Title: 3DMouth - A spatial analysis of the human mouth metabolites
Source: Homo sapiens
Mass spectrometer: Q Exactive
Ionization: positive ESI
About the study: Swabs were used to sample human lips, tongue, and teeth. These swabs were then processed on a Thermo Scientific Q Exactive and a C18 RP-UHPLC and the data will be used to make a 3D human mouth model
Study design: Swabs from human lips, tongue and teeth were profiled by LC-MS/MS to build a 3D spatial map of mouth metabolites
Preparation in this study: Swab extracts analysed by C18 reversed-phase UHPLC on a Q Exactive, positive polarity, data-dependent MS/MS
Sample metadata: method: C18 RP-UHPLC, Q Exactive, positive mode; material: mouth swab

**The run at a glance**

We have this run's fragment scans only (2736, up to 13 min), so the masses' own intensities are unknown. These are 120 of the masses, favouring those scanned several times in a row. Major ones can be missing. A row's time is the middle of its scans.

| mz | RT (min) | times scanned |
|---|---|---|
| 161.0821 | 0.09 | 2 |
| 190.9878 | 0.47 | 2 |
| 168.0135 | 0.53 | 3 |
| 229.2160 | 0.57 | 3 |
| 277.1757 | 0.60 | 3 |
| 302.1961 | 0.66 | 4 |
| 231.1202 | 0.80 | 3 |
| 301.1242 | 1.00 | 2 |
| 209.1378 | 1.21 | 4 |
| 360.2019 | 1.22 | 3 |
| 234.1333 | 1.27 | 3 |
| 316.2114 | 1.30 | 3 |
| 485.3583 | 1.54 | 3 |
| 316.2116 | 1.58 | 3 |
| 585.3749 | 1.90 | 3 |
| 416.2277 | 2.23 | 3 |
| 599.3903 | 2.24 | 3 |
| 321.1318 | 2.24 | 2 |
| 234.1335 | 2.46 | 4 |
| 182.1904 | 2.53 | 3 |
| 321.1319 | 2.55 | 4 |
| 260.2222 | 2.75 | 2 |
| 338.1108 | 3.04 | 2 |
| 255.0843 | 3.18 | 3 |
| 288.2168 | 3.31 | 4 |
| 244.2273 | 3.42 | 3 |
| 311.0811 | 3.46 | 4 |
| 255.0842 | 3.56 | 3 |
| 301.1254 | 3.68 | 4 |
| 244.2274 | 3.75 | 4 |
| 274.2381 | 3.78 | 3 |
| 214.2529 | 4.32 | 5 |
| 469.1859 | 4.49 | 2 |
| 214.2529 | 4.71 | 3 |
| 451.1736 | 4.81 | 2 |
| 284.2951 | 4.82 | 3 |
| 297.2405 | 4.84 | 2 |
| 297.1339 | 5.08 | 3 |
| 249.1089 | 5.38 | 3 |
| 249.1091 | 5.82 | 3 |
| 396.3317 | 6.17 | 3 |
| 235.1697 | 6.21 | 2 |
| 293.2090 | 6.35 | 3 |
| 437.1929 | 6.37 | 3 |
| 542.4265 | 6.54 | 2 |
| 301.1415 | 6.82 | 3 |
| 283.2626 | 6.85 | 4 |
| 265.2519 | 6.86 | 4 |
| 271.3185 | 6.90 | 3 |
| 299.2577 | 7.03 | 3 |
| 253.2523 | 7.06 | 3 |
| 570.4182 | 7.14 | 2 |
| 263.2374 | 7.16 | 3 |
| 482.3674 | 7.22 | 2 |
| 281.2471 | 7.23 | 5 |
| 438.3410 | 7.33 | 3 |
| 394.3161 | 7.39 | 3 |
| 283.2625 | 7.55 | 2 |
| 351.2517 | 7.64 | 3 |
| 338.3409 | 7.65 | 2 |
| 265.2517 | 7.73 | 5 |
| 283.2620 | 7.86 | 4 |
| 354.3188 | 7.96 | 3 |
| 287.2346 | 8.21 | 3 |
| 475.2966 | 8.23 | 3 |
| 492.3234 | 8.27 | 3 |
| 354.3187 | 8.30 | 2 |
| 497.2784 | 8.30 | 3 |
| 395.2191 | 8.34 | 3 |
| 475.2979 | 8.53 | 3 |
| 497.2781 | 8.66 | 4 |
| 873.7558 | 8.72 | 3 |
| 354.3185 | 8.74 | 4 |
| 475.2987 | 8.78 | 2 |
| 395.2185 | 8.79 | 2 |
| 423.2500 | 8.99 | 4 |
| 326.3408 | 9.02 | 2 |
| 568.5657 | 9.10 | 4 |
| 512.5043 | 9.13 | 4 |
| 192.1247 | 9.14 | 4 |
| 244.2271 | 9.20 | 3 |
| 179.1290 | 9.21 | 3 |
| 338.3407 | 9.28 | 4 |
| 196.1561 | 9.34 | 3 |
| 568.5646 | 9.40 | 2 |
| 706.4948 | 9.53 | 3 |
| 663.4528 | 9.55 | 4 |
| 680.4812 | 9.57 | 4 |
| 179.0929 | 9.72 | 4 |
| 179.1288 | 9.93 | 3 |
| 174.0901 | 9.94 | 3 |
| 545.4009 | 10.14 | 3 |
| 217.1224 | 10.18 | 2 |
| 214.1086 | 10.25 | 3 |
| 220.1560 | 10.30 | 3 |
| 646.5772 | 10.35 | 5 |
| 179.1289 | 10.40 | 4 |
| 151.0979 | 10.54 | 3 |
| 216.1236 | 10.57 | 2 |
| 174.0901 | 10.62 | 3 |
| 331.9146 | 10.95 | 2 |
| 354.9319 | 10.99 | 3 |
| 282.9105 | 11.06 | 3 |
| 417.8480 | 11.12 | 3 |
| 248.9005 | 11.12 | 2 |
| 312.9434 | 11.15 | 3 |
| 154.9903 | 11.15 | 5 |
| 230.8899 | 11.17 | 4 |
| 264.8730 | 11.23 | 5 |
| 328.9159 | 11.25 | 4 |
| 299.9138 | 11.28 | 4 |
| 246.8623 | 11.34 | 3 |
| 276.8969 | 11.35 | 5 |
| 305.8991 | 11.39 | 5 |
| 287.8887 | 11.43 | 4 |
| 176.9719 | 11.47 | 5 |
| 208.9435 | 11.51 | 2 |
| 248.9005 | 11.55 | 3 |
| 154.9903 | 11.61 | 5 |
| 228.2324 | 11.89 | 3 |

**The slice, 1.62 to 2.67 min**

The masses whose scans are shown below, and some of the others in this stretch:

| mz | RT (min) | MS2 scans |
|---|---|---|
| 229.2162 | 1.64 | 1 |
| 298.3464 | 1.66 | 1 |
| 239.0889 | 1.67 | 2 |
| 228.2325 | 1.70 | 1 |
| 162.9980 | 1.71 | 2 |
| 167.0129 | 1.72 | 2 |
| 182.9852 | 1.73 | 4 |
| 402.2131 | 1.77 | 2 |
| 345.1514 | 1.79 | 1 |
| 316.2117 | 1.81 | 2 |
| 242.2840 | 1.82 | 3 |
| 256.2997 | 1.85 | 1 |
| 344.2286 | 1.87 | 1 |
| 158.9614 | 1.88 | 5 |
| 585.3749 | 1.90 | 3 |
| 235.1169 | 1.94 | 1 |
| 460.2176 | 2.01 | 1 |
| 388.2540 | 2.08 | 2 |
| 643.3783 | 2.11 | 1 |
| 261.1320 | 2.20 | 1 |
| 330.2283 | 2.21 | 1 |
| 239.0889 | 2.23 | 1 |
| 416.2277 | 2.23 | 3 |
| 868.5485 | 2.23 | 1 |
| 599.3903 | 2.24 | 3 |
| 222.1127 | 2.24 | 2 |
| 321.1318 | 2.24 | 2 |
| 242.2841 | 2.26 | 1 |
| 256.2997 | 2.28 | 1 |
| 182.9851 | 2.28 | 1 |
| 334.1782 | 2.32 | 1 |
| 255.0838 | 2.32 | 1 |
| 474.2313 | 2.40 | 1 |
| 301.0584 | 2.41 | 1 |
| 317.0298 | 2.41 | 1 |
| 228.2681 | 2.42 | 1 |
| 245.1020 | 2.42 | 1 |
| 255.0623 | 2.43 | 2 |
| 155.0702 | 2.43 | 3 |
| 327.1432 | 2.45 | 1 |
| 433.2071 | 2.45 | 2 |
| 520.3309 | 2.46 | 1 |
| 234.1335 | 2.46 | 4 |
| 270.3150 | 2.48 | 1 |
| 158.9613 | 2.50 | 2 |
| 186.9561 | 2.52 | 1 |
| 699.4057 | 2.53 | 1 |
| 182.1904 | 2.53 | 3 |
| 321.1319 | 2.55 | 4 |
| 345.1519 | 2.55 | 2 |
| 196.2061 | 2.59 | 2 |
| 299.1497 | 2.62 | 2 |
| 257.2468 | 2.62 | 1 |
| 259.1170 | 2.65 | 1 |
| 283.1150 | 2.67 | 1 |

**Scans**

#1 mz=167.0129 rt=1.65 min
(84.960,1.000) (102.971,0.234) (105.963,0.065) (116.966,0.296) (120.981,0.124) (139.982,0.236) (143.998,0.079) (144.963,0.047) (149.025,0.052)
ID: Likely inorganic or metal-containing ion. (p = 0.80)

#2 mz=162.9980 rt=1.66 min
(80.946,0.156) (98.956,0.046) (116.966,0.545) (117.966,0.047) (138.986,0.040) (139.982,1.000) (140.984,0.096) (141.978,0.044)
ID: Likely inorganic or metal-containing ion. (p = 0.80)

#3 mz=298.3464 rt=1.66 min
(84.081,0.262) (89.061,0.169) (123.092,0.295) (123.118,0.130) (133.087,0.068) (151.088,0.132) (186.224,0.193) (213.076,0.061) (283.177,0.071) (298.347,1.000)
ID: Small ions: 89.061 C4H9O2+, 84.081 C5H10N+. Often a marker: 89.061 (polyethylene glycol unit), 84.081 (lysine or pipecolate immonium); isomers are possible.

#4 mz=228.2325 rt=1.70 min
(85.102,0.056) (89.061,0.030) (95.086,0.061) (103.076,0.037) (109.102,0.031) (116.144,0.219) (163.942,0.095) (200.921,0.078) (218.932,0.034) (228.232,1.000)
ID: C14H30NO+; most likely C14H29NO as [M+H]+. No structure assigned. (p = 0.76).
Annotated peaks:
  m/z 85.102 C6H13+
  m/z 95.086 C7H11+
  m/z 109.102 C8H13+
  m/z 116.144 C7H18N+
  m/z 228.232 C14H30NO+ (precursor)
Candidates for C14H29NO [M+H]+, with the chance of each:
  Tetradecanamide, CCCCCCCCCCCCCC(N)=O: 39%
  [4-[3,3-dimethylbutyl(methyl)amino]cyclohexyl]methanol, CN(CCC(C)(C)C)C1CCC(CO)CC1: 4%
  not listed: 57%

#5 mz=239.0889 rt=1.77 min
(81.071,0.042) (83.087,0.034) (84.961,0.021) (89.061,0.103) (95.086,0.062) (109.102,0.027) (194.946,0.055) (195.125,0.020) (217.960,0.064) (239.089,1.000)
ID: [M+Na]+ of C10H16O5; best candidate, uncertain: Lactone G (AA-DEG), O=C1CCCCC(=O)OCCOCCO1. Another ion of the same compound would help confirm this. (p = 0.58).
Annotated peaks:
  m/z 81.071 C6H9+
  m/z 83.087 C6H11+
  m/z 89.061 C4H9O2+
  m/z 95.086 C7H11+
  m/z 109.102 C8H13+
  m/z 239.089 C10H16NaO5+ (precursor)

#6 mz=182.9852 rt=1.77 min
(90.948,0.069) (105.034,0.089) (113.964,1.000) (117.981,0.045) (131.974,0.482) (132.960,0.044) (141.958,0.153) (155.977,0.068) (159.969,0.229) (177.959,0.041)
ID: Likely inorganic or metal-containing ion. (p = 0.80)

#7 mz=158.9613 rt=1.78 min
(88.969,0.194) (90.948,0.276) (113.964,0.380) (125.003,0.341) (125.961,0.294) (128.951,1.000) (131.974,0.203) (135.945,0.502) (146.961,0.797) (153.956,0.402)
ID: Likely salt cluster ion. (p = 0.80)

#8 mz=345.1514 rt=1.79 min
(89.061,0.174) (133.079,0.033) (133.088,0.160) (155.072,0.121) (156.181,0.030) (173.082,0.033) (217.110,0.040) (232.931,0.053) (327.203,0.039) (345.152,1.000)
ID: Ion formula probably C16H25O8+. This scan alone may not settle the call. (p = 0.87).
Annotated peaks:
  m/z 89.061 C4H9O2+
  m/z 133.088 C6H13O3+
  m/z 155.072 C8H11O3+
  m/z 173.082 C8H13O4+
  m/z 217.110 C10H17O5+
  m/z 345.152 C16H25O8+ (precursor)

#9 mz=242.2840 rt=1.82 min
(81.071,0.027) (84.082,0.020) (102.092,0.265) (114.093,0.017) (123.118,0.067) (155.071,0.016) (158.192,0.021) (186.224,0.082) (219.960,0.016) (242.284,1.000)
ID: Ion formula probably C16H36N+. The call may need more than this one scan.

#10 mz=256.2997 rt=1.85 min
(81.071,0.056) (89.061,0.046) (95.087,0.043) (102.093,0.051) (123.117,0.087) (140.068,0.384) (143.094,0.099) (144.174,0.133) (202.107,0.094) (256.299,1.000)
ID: Ion formula probably C17H38N+.

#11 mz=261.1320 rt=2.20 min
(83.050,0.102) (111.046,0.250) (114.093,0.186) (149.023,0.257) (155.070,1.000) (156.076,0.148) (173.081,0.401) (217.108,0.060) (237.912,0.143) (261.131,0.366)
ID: Likely magnesium adduct ion: MgC12H19N3O2+. (p = 0.65)

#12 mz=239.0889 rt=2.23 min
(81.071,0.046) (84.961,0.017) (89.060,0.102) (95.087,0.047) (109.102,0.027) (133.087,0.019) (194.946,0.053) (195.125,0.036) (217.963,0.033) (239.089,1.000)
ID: [M+Na]+ of C10H16O5; best candidate, uncertain: Lactone G (AA-DEG), O=C1CCCCC(=O)OCCOCCO1. Another ion of the same compound would help confirm this. (p = 0.58).
Annotated peaks:
  m/z 81.071 C6H9+
  m/z 89.060 C4H9O2+
  m/z 95.087 C7H11+
  m/z 109.102 C8H13+
  m/z 133.087 C6H13O3+
  m/z 239.089 C10H16NaO5+ (precursor)

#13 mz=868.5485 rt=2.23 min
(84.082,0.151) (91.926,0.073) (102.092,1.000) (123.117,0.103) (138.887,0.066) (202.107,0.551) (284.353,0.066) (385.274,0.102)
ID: Small ions: 123.117 C9H15+, 84.082 C5H10N+. Often a marker: 84.082 (lysine or pipecolate immonium); isomers are possible.

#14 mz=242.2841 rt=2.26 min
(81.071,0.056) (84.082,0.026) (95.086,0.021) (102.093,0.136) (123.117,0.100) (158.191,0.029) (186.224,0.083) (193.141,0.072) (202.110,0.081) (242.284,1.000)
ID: Ion formula probably C16H36N+. This scan alone may not settle the call.

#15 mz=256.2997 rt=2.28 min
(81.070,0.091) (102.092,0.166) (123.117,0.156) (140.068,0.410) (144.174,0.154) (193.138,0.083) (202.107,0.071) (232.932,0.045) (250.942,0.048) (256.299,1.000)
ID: Ion formula probably C17H38N+.

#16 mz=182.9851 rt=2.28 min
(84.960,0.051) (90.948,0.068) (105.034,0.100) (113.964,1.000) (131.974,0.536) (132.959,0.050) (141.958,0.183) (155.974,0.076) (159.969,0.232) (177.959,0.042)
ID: Likely inorganic or metal-containing ion. (p = 0.80)

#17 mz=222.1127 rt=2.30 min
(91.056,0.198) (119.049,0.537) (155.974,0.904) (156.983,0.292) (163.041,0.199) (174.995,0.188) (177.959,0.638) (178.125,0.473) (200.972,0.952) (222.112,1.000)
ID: Ion formula C12H16NO3+; adduct and structure open. Much of the strong signal is not assigned to this ion.

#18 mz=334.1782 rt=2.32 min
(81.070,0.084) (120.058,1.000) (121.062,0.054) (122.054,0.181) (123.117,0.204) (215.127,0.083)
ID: C16H29ClNO4+; most likely C16H28ClNO4 as [M+H]+. No structure assigned. (p = 0.75).
Annotated peaks:
  m/z 81.070 C6H9+
  m/z 120.058 C5H11ClN+
  m/z 123.117 C9H15+
  m/z 215.127 C11H19O4+
Candidates for C16H28ClNO4 [M+H]+, with the chance of each:
  CC1(C)CC(OC(=O)CCCC(=O)O)CC(C)(C)N1CCCl (in silico): 14%
  not listed: 86%

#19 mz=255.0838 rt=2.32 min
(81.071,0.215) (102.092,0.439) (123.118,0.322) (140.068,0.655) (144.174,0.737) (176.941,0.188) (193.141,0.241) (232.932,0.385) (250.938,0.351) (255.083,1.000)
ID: Small ions: 123.118 C9H15+, 81.071 C6H9+.

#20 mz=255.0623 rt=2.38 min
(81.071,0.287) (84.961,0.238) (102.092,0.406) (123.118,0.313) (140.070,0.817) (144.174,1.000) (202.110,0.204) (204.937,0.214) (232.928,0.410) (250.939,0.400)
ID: Ion formula probably C10H16KO5+. Another ion of the same compound would help confirm this. Much of the strong signal is not assigned to this ion.

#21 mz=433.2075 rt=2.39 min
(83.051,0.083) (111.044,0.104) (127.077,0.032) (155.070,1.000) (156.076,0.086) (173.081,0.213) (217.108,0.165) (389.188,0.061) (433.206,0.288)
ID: [M+H]+ of C20H32O10; best candidate, uncertain: 1,4,7,14,17,20-hexaoxacyclohexacosane-8,13,21,26-tetrone, O=C1CCCCC(=O)OCCOCCOC(=O)CCCCC(=O)OCCOCCO1. (p = 0.66). Class: Carboxylic acids and derivatives.
Annotated peaks:
  m/z 83.051 C5H7O+
  m/z 111.044 C6H7O2+
  m/z 155.070 C8H11O3+
  m/z 173.081 C8H13O4+
  m/z 217.108 C10H17O5+
  m/z 433.206 C20H33O10+ (precursor)
Candidates for C20H32O10 [M+H]+, with the chance of each:
  1,4,7,14,17,20-hexaoxacyclohexacosane-8,13,21,26-tetrone, O=C1CCCCC(=O)OCCOCCOC(=O)CCCCC(=O)OCCOCCO1: 66%
  not listed: 34%

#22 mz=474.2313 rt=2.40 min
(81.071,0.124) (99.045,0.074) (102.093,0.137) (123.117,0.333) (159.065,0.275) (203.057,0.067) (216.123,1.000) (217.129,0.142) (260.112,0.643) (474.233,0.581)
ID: Ion formula probably C22H36NO10+. (p = 0.70).
Annotated peaks:
  m/z 81.071 C6H9+
  m/z 99.045 C5H7O2+
  m/z 102.093 C5H12NO+
  m/z 123.117 C9H15+
  m/z 159.065 C7H11O4+
  m/z 203.057 C8H11O6+
  m/z 216.123 C10H18NO4+
  m/z 260.112 C11H18NO6+
  m/z 474.233 C22H36NO10+ (precursor)

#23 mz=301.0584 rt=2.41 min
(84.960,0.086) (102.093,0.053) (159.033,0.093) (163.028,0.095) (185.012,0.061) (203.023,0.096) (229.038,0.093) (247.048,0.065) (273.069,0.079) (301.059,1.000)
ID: Likely metal adduct ion. (p = 0.79)

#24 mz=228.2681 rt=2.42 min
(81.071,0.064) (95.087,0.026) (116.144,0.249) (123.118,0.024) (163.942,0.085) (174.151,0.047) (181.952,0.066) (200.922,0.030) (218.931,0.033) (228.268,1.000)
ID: Ion formula C15H34N+; adduct and structure open.

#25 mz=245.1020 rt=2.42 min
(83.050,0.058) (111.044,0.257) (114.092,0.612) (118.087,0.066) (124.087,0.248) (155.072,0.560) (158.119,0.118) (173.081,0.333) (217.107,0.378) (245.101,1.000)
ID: Mass differences fit CO to 217.107.

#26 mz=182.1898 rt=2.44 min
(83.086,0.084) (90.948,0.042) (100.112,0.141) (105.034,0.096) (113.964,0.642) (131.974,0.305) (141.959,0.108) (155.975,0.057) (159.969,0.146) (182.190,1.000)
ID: Ion formula C12H24N+; adduct and structure open. Much of the strong signal is not assigned to this ion.

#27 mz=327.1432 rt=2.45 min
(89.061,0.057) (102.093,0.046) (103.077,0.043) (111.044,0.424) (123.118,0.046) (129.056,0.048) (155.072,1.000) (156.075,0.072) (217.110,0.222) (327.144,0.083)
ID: Ion formula probably C16H23O7+. (p = 0.61).
Annotated peaks:
  m/z 89.061 C4H9O2+
  m/z 103.077 C5H11O2+
  m/z 111.044 C6H7O2+
  m/z 123.118 C9H15+
  m/z 129.056 C6H9O3+
  m/z 155.072 C8H11O3+
  m/z 327.144 C16H23O7+ (precursor)

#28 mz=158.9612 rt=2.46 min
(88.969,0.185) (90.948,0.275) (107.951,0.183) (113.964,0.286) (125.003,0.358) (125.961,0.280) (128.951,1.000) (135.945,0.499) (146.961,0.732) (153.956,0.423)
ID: Likely inorganic or metal-containing ion. (p = 0.80)

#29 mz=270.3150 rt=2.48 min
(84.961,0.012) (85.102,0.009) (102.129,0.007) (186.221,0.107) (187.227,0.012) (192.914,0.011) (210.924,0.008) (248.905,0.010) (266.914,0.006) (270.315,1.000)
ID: Ion formula probably C18H40N+. (p = 0.87). Class: Organonitrogen compounds. This scan alone may not settle the call.
Annotated peaks:
  m/z 85.102 C6H13+
  m/z 102.129 C6H16N+
  m/z 186.221 C12H28N+
  m/z 270.315 C18H40N+ (precursor)

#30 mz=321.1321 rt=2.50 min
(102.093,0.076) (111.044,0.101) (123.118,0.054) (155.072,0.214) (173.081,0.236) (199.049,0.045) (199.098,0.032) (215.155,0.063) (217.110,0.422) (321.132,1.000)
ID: Small ions: 123.118 C9H15+.

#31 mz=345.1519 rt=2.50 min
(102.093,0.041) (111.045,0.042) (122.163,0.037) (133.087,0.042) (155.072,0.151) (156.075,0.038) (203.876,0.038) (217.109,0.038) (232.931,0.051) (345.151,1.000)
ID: Ion formula probably C14H26NaO8+. This scan alone may not settle the call. (p = 0.78).
Annotated peaks:
  m/z 111.045 C6H7O2+
  m/z 133.087 C6H13O3+
  m/z 155.072 C8H11O3+
  m/z 217.109 C10H17O5+
  m/z 345.151 C14H26NaO8+ (precursor)
Candidates for C14H26O8 [M+Na]+, with the chance of each:
  bis[2-(2-hydroxyethoxy)ethyl] hexanedioate, O=C(CCCCC(=O)OCCOCCO)OCCOCCO: 29%
  bis[2-(methoxymethoxy)ethyl] hexanedioate, COCOCCOC(=O)CCCCC(=O)OCCOCOC: 8%
  not listed: 63%

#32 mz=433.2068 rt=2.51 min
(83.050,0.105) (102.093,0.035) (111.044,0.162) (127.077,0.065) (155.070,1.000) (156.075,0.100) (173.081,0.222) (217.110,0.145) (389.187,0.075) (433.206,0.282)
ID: [M+H]+ of C20H32O10; best candidate, uncertain: 1,4,7,14,17,20-hexaoxacyclohexacosane-8,13,21,26-tetrone, O=C1CCCCC(=O)OCCOCCOC(=O)CCCCC(=O)OCCOCCO1. (p = 0.66).
Annotated peaks:
  m/z 83.050 C5H7O+
  m/z 111.044 C6H7O2+
  m/z 127.077 C7H11O2+
  m/z 155.070 C8H11O3+
  m/z 173.081 C8H13O4+
  m/z 433.206 C20H33O10+ (precursor)
Candidates for C20H32O10 [M+H]+, with the chance of each:
  1,4,7,14,17,20-hexaoxacyclohexacosane-8,13,21,26-tetrone, O=C1CCCCC(=O)OCCOCCOC(=O)CCCCC(=O)OCCOCCO1: 66%
  not listed: 34%

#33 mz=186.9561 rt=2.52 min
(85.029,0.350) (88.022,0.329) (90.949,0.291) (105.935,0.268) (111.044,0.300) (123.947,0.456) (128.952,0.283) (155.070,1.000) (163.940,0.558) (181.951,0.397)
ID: Likely inorganic or metal-containing ion. This scan alone may not settle the call. (p = 0.78)

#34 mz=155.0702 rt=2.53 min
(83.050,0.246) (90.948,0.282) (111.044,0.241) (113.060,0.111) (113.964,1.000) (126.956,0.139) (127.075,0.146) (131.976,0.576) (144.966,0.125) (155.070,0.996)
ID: Ion formula C8H11O3+; adduct and structure open. This scan alone may not settle the call. Much of the strong signal is not assigned to this ion.

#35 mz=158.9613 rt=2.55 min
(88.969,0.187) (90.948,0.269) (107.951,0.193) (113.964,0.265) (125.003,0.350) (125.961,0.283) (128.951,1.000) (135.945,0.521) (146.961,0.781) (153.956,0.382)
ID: Likely salt cluster ion. (p = 0.80)

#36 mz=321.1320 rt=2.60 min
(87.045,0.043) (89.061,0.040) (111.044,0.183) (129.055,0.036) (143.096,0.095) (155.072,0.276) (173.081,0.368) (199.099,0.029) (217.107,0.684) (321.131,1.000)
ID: Small ions: 89.061 C4H9O2+, 87.045 C4H7O2+.

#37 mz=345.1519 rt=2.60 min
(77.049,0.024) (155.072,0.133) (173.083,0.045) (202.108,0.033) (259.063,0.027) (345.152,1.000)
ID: Ion formula probably C14H26NaO8+. This scan alone may not settle the call. (p = 0.80).
Annotated peaks:
  m/z 155.072 C8H11O3+
  m/z 173.083 C8H13O4+
  m/z 345.152 C14H26NaO8+ (precursor)
Candidates for C14H26O8 [M+Na]+, with the chance of each:
  bis[2-(2-hydroxyethoxy)ethyl] hexanedioate, O=C(CCCCC(=O)OCCOCCO)OCCOCCO: 29%
  bis[2-(methoxymethoxy)ethyl] hexanedioate, COCOCCOC(=O)CCCCC(=O)OCCOCOC: 8%
  not listed: 63%

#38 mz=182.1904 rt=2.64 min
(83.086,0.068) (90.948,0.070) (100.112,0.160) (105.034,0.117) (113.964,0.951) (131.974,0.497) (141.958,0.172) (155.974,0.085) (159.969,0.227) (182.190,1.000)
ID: Ion formula C12H24N+; adduct and structure open. Much of the strong signal is not assigned to this ion.

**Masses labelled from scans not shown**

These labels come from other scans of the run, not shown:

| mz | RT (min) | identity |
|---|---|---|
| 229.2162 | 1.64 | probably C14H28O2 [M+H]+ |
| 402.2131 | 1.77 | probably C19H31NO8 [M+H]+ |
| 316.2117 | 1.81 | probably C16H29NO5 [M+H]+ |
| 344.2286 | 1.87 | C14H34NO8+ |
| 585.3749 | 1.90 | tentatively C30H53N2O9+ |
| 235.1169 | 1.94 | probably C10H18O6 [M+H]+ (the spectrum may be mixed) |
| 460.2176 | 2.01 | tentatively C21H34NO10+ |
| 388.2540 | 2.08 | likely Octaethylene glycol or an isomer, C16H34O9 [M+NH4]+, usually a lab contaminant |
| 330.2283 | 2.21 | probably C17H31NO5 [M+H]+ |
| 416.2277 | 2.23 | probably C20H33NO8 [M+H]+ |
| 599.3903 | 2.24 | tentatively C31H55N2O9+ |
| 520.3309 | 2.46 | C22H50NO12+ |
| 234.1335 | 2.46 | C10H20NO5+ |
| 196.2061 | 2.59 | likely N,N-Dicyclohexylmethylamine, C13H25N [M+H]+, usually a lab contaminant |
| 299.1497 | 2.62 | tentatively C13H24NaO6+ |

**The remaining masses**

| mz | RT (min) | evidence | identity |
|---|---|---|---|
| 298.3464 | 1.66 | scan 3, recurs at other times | unlabelled (perhaps background, or a peak's tail) |
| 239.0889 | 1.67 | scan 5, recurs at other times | tentatively Lactone G (AA-DEG), C10H16O5 [M+Na]+, usually a lab contaminant (perhaps background, or a peak's tail) |
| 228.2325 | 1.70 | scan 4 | probably C14H29NO [M+H]+ |
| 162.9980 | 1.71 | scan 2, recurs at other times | probably an inorganic or metal-containing ion (perhaps background, or a peak's tail) |
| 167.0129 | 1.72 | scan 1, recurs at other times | probably an inorganic or metal-containing ion (perhaps background, or a peak's tail) |
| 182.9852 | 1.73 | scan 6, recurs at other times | probably an inorganic or metal-containing ion (perhaps background, or a peak's tail) |
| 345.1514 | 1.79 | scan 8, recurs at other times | tentatively C16H25O8+ (perhaps background, or a peak's tail) |
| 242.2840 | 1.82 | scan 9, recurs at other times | tentatively C16H36N+ (perhaps background, or a peak's tail) |
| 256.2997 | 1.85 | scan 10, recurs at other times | tentatively C17H38N+ (perhaps background, or a peak's tail) |
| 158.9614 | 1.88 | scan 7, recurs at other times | probably a salt cluster ion (perhaps background, or a peak's tail) |
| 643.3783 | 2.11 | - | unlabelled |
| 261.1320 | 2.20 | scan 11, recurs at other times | probably a magnesium adduct ion (perhaps background, or a peak's tail) |
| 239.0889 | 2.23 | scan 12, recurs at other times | tentatively Lactone G (AA-DEG), C10H16O5 [M+Na]+, usually a lab contaminant (perhaps background, or a peak's tail) |
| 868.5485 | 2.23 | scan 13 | unlabelled |
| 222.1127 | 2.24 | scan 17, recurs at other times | probably C12H16NO3+ (the spectrum may be mixed) (perhaps background, or a peak's tail) |
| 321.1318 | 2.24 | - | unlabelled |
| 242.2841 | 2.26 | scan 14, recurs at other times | tentatively C16H36N+ (perhaps background, or a peak's tail) |
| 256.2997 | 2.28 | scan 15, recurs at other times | tentatively C17H38N+ (perhaps background, or a peak's tail) |
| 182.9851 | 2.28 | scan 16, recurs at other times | probably an inorganic or metal-containing ion (perhaps background, or a peak's tail) |
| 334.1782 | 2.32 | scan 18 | probably C16H28ClNO4 [M+H]+ |
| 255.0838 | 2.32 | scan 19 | unlabelled |
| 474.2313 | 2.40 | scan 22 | tentatively C22H36NO10+ |
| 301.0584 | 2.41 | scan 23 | probably a metal adduct ion |
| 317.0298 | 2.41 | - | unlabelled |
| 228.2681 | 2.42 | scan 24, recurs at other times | probably C15H34N+ (perhaps background, or a peak's tail) |
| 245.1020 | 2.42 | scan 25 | unlabelled |
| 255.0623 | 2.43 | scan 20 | tentatively C10H16KO5+ (the spectrum may be mixed) |
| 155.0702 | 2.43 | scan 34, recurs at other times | probably C8H11O3+ (the spectrum may be mixed) (perhaps background, or a peak's tail) |
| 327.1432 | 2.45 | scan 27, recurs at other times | tentatively C16H23O7+ (perhaps background, or a peak's tail) |
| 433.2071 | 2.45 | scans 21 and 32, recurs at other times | tentatively 1,4,7,14,17,20-hexaoxacyclohexacosane-8,13,21,26-tetrone, C20H32O10 [M+H]+, usually a lab contaminant (perhaps background, or a peak's tail) |
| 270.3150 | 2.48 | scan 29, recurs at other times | tentatively C18H40N+ (perhaps background, or a peak's tail) |
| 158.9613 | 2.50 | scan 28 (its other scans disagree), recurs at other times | probably an inorganic or metal-containing ion (perhaps background, or a peak's tail) |
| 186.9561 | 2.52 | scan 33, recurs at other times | probably an inorganic or metal-containing ion (perhaps background, or a peak's tail) |
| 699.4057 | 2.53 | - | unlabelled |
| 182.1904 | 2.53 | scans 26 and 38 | probably C12H24N+ (the spectrum may be mixed) |
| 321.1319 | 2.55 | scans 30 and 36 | unlabelled |
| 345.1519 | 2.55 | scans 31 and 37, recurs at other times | tentatively C14H26NaO8+ (perhaps background, or a peak's tail) |
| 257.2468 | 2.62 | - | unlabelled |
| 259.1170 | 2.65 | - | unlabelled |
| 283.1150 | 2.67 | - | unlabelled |